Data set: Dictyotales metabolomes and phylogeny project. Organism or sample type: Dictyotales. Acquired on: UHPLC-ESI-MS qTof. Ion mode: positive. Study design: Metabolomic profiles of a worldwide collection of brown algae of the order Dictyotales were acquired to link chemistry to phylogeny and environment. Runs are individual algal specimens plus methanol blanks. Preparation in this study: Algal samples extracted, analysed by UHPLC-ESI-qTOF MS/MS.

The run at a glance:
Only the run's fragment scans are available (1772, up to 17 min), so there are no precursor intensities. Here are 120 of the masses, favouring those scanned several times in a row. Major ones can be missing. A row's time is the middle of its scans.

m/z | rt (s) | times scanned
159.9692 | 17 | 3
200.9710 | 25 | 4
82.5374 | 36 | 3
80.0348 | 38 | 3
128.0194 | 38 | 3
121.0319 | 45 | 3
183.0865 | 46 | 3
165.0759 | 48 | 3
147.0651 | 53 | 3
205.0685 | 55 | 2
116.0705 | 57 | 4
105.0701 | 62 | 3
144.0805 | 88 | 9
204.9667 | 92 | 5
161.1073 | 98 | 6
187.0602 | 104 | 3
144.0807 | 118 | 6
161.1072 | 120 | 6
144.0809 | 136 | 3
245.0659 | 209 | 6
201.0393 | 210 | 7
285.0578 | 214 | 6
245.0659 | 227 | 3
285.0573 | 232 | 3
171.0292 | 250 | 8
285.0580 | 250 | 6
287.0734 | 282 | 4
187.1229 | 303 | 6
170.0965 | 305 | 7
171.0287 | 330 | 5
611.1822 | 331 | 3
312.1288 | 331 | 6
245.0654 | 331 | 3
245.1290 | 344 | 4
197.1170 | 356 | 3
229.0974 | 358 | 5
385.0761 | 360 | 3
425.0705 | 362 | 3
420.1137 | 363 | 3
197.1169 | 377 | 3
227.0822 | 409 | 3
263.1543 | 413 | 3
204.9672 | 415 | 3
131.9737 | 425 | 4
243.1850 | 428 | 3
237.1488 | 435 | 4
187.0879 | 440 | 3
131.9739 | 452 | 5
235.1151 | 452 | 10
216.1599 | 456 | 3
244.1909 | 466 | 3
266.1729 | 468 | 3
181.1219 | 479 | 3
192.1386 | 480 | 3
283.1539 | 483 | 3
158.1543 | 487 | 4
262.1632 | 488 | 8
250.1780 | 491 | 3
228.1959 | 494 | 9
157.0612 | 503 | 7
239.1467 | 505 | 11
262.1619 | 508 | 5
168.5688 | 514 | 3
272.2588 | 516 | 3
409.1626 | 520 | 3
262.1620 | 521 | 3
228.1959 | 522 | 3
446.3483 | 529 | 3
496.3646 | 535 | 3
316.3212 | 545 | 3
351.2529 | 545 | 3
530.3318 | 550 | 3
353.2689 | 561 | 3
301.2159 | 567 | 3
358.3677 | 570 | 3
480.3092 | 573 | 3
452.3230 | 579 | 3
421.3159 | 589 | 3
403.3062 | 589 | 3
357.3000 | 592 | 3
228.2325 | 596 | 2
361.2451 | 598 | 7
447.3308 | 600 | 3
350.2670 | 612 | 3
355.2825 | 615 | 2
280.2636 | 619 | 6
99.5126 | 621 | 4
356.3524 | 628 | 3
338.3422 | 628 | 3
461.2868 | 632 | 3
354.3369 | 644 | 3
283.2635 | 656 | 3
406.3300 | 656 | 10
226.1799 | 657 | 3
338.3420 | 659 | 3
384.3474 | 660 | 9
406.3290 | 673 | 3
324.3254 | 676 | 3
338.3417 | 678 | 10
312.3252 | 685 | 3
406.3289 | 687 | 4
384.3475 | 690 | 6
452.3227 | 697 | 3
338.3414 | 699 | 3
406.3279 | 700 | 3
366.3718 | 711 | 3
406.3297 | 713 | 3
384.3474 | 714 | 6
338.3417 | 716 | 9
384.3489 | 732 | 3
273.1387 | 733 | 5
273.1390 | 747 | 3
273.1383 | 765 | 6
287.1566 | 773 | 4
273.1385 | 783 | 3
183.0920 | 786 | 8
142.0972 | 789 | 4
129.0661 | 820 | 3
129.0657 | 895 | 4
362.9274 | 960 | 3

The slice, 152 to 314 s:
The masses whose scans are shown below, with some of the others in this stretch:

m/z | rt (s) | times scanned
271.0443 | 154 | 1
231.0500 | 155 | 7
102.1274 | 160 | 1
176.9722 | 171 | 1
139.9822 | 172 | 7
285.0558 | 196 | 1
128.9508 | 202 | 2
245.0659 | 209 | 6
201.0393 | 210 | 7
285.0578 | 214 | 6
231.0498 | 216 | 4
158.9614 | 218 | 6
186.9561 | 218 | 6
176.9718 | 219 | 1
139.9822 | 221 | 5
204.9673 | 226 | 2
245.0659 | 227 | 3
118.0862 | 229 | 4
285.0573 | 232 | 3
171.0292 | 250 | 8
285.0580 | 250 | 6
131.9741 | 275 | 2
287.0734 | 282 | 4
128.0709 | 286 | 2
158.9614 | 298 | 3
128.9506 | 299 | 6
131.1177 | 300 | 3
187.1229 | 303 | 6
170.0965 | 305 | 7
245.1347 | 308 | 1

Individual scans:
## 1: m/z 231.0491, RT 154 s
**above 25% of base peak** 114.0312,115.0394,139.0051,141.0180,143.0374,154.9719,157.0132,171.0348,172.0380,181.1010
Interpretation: Tentative composition C9H11O7+. A better scan would help confirm this. Some main peaks are unassigned, so the spectrum may be mixed.

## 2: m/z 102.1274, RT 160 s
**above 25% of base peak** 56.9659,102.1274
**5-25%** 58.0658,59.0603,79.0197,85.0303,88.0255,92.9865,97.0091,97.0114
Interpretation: C6H16N+; most likely C6H15N as [M+H]+. No structure assigned.

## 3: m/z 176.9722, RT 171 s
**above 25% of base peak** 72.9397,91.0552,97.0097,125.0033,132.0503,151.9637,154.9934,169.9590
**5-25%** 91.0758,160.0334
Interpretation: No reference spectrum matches. No formula scored well.

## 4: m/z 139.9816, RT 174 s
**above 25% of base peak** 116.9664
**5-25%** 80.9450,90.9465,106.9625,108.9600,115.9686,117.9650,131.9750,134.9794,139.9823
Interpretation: Reads as inorganic or metal-containing ion.

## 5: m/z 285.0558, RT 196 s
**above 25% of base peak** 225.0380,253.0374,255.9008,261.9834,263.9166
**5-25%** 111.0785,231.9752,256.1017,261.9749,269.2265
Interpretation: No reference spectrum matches. No formula scored well.

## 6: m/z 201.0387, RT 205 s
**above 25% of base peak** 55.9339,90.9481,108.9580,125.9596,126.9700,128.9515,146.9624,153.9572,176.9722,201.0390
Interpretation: Reads as inorganic or metal-containing ion.

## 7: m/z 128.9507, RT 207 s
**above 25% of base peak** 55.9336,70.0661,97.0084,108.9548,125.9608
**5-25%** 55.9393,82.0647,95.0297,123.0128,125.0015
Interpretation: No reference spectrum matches. No formula scored well.

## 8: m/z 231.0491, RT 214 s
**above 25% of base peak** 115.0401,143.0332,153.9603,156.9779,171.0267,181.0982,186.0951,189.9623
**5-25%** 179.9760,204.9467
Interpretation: Tentative composition C9H11O7+. A better scan would help confirm this. Some main peaks are unassigned, so the spectrum may be mixed.

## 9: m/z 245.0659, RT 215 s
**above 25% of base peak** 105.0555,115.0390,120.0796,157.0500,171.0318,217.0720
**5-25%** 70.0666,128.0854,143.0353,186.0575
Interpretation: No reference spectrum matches. No formula scored well. Losses from the precursor: CO to 217.0720. Fragments with one fitting formula: 115.0390 C5H7O3+, 105.0555 C4H9O3+.

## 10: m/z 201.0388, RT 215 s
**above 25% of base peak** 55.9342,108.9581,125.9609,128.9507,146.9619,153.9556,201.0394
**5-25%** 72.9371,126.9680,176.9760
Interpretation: Reads as inorganic or metal-containing ion.

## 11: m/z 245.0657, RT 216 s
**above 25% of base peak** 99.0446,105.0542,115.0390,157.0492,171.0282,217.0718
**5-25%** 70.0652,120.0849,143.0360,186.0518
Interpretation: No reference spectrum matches. No formula scored well. Losses from the precursor: CO to 217.0718. Fragments with one fitting formula: 115.0390 C5H7O3+, 105.0542 C4H9O3+, 99.0446 C5H7O2+, 70.0652 C4H8N+.

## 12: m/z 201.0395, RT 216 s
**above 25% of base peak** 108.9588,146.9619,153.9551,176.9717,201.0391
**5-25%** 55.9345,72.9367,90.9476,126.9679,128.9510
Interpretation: Reads as inorganic or metal-containing ion.

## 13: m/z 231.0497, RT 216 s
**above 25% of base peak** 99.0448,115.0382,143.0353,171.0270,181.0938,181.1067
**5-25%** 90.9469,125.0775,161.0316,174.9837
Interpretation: Tentative composition C9H11O7+. A better scan would help confirm this. Some main peaks are unassigned, so the spectrum may be mixed.

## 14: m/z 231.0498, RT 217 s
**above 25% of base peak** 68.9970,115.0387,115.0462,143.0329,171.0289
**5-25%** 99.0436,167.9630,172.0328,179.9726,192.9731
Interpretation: Tentative composition C9H11O7+.

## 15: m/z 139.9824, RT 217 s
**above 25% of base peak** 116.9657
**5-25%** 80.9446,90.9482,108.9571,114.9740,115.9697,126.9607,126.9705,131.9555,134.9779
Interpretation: Reads as inorganic or metal-containing ion.

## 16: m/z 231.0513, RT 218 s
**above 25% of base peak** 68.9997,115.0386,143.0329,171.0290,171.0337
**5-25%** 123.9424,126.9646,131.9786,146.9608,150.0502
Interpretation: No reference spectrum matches. No formula scored well. Losses from the precursor: C6H10O5 to 68.9997. Fragments with one fitting formula: 115.0386 C5H7O3+.

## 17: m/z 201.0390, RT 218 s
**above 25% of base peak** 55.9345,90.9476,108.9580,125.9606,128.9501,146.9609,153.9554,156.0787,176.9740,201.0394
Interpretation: Reads as inorganic or metal-containing ion.

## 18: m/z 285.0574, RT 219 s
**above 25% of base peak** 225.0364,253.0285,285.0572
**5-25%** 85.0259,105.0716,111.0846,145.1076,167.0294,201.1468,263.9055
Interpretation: Tentative composition C10H14NaO8+. Another ion of the same compound would help confirm this.

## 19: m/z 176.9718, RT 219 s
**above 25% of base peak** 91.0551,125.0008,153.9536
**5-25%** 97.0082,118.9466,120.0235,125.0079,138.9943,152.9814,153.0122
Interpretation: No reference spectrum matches. No formula scored well.

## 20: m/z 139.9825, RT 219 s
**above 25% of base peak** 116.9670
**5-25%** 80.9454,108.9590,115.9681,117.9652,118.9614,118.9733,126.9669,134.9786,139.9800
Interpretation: Reads as inorganic or metal-containing ion.

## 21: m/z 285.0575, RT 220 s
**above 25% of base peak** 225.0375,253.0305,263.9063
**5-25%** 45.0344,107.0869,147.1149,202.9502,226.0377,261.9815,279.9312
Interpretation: Tentative composition C10H14NaO8+. Another ion of the same compound would help confirm this. Some main peaks are unassigned, so the spectrum may be mixed.

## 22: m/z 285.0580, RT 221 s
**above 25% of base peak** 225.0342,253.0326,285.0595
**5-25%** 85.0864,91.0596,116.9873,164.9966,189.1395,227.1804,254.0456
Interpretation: Tentative composition C10H14NaO8+. Another ion of the same compound would help confirm this. Some main peaks are unassigned, so the spectrum may be mixed.

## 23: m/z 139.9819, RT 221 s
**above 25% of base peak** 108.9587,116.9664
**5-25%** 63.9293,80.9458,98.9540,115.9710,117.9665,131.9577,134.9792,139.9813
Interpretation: Reads as inorganic or metal-containing ion.

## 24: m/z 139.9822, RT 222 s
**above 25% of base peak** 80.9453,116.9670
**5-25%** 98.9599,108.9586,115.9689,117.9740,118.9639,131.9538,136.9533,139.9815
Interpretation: Reads as inorganic or metal-containing ion.

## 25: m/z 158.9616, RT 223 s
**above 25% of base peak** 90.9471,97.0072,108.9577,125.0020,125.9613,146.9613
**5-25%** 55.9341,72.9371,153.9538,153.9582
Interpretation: Reads as salt cluster ion.

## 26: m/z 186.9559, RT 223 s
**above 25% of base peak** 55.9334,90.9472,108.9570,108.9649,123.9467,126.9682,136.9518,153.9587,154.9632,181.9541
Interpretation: Reads as inorganic or metal-containing ion.

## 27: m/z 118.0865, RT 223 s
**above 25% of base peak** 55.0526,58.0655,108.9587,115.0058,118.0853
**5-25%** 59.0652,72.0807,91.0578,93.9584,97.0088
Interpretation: The ion is C5H12NO2+.

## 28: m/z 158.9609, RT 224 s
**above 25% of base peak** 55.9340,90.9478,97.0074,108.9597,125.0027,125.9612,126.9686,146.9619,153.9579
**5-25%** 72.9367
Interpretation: Reads as inorganic or metal-containing ion.

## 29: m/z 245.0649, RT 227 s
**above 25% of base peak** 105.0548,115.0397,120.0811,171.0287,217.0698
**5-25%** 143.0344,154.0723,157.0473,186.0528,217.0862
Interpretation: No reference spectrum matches. Ranked ion formulas (unconfirmed): C10H13O7+ 0.69. The first would be C10H12O7 as [M+H]+. If C10H13O7+: fragments: 217.0698 C9H13O6+, 171.0287 C7H7O5+, 143.0344 C6H7O4+, 115.0397 C5H7O3+, 105.0548 C4H9O3+. Losses from the precursor: CO to 217.0698.

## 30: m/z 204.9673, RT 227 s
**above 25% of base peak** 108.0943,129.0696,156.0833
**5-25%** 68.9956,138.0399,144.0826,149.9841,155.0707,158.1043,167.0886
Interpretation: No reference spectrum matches. No formula scored well.

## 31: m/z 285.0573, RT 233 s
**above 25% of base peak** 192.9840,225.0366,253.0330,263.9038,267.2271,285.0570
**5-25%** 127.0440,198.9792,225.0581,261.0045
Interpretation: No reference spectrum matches. No formula scored well. Losses from the precursor: C2H4O2 to 225.0366.

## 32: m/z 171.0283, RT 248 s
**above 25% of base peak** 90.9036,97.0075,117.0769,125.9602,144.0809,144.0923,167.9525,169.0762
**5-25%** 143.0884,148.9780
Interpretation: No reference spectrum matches. No formula scored well.

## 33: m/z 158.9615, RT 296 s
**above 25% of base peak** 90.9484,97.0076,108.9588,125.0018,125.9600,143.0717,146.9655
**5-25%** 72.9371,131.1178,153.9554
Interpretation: Reads as salt cluster ion.

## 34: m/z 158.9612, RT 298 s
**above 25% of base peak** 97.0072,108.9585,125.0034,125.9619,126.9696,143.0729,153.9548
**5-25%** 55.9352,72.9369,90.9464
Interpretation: Reads as inorganic or metal-containing ion. A better scan would help confirm this.

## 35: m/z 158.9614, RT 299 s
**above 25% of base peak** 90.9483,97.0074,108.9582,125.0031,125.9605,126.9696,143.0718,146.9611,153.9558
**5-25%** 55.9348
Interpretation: Reads as salt cluster ion. A better scan would help confirm this.

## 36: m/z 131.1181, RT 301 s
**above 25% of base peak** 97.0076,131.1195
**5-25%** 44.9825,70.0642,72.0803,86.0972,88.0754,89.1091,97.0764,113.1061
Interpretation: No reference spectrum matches. No formula scored well. Losses from the precursor: CH3NO to 86.0972. Fragments with one fitting formula: 88.0754 C4H10NO+, 86.0972 C5H12N+, 72.0803 C4H10N+.

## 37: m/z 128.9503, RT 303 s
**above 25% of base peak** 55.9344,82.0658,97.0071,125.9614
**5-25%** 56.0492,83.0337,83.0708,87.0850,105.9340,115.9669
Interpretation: Tentative composition C2H3Cl2O2+. Some main peaks are unassigned, so the spectrum may be mixed.

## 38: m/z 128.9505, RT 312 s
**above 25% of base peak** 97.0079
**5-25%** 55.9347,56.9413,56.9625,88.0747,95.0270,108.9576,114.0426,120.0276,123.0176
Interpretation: Tentative composition C2H3Cl2O2+. Some main peaks are unassigned, so the spectrum may be mixed.

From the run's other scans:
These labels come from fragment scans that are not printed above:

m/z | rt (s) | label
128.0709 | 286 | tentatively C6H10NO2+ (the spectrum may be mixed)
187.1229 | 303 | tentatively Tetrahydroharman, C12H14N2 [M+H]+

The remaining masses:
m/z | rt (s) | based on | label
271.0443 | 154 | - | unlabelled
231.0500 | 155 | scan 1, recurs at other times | tentatively C9H11O7+ (the spectrum may be mixed) (perhaps background, or a peak's tail)
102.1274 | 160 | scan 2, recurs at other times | probably C6H15N [M+H]+ (perhaps background, or a peak's tail)
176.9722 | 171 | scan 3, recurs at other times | unlabelled (perhaps background, or a peak's tail)
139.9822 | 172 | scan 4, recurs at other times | probably an inorganic or metal-containing ion (perhaps background, or a peak's tail)
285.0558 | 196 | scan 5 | unlabelled
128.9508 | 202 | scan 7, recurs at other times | unlabelled (perhaps background, or a peak's tail)
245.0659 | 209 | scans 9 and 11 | unlabelled
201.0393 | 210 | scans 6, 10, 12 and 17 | probably an inorganic or metal-containing ion
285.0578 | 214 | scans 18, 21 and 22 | tentatively C10H14NaO8+
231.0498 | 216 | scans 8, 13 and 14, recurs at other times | tentatively C9H11O7+ (the spectrum may be mixed) (perhaps background, or a peak's tail)
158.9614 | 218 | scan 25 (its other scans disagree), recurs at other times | probably a salt cluster ion (perhaps background, or a peak's tail)
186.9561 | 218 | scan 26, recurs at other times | probably an inorganic or metal-containing ion (perhaps background, or a peak's tail)
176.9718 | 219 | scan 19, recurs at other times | unlabelled (perhaps background, or a peak's tail)
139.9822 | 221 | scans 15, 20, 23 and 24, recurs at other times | probably an inorganic or metal-containing ion (perhaps background, or a peak's tail)
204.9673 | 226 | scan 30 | unlabelled
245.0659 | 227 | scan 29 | unlabelled
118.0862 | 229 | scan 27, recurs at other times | probably C5H12NO2+ (perhaps background, or a peak's tail)
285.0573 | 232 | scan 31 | unlabelled
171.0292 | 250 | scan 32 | unlabelled
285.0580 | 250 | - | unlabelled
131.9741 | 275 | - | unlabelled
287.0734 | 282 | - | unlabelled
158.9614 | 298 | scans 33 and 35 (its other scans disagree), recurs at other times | probably a salt cluster ion (perhaps background, or a peak's tail)
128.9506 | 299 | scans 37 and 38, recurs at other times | tentatively C2H3Cl2O2+ (the spectrum may be mixed) (perhaps background, or a peak's tail)
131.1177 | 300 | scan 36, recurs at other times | unlabelled (perhaps background, or a peak's tail)
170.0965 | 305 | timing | probably [M+H-NH3]+ of the molecule that gives 187.1229 (tentatively Tetrahydroharman)
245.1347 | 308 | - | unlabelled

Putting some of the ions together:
- At 303 s, 2 masses probably come from one molecule, tentatively Tetrahydroharman (C12H14N2): 187.1229 [M+H]+ and 170.0965 [M+H-NH3]+.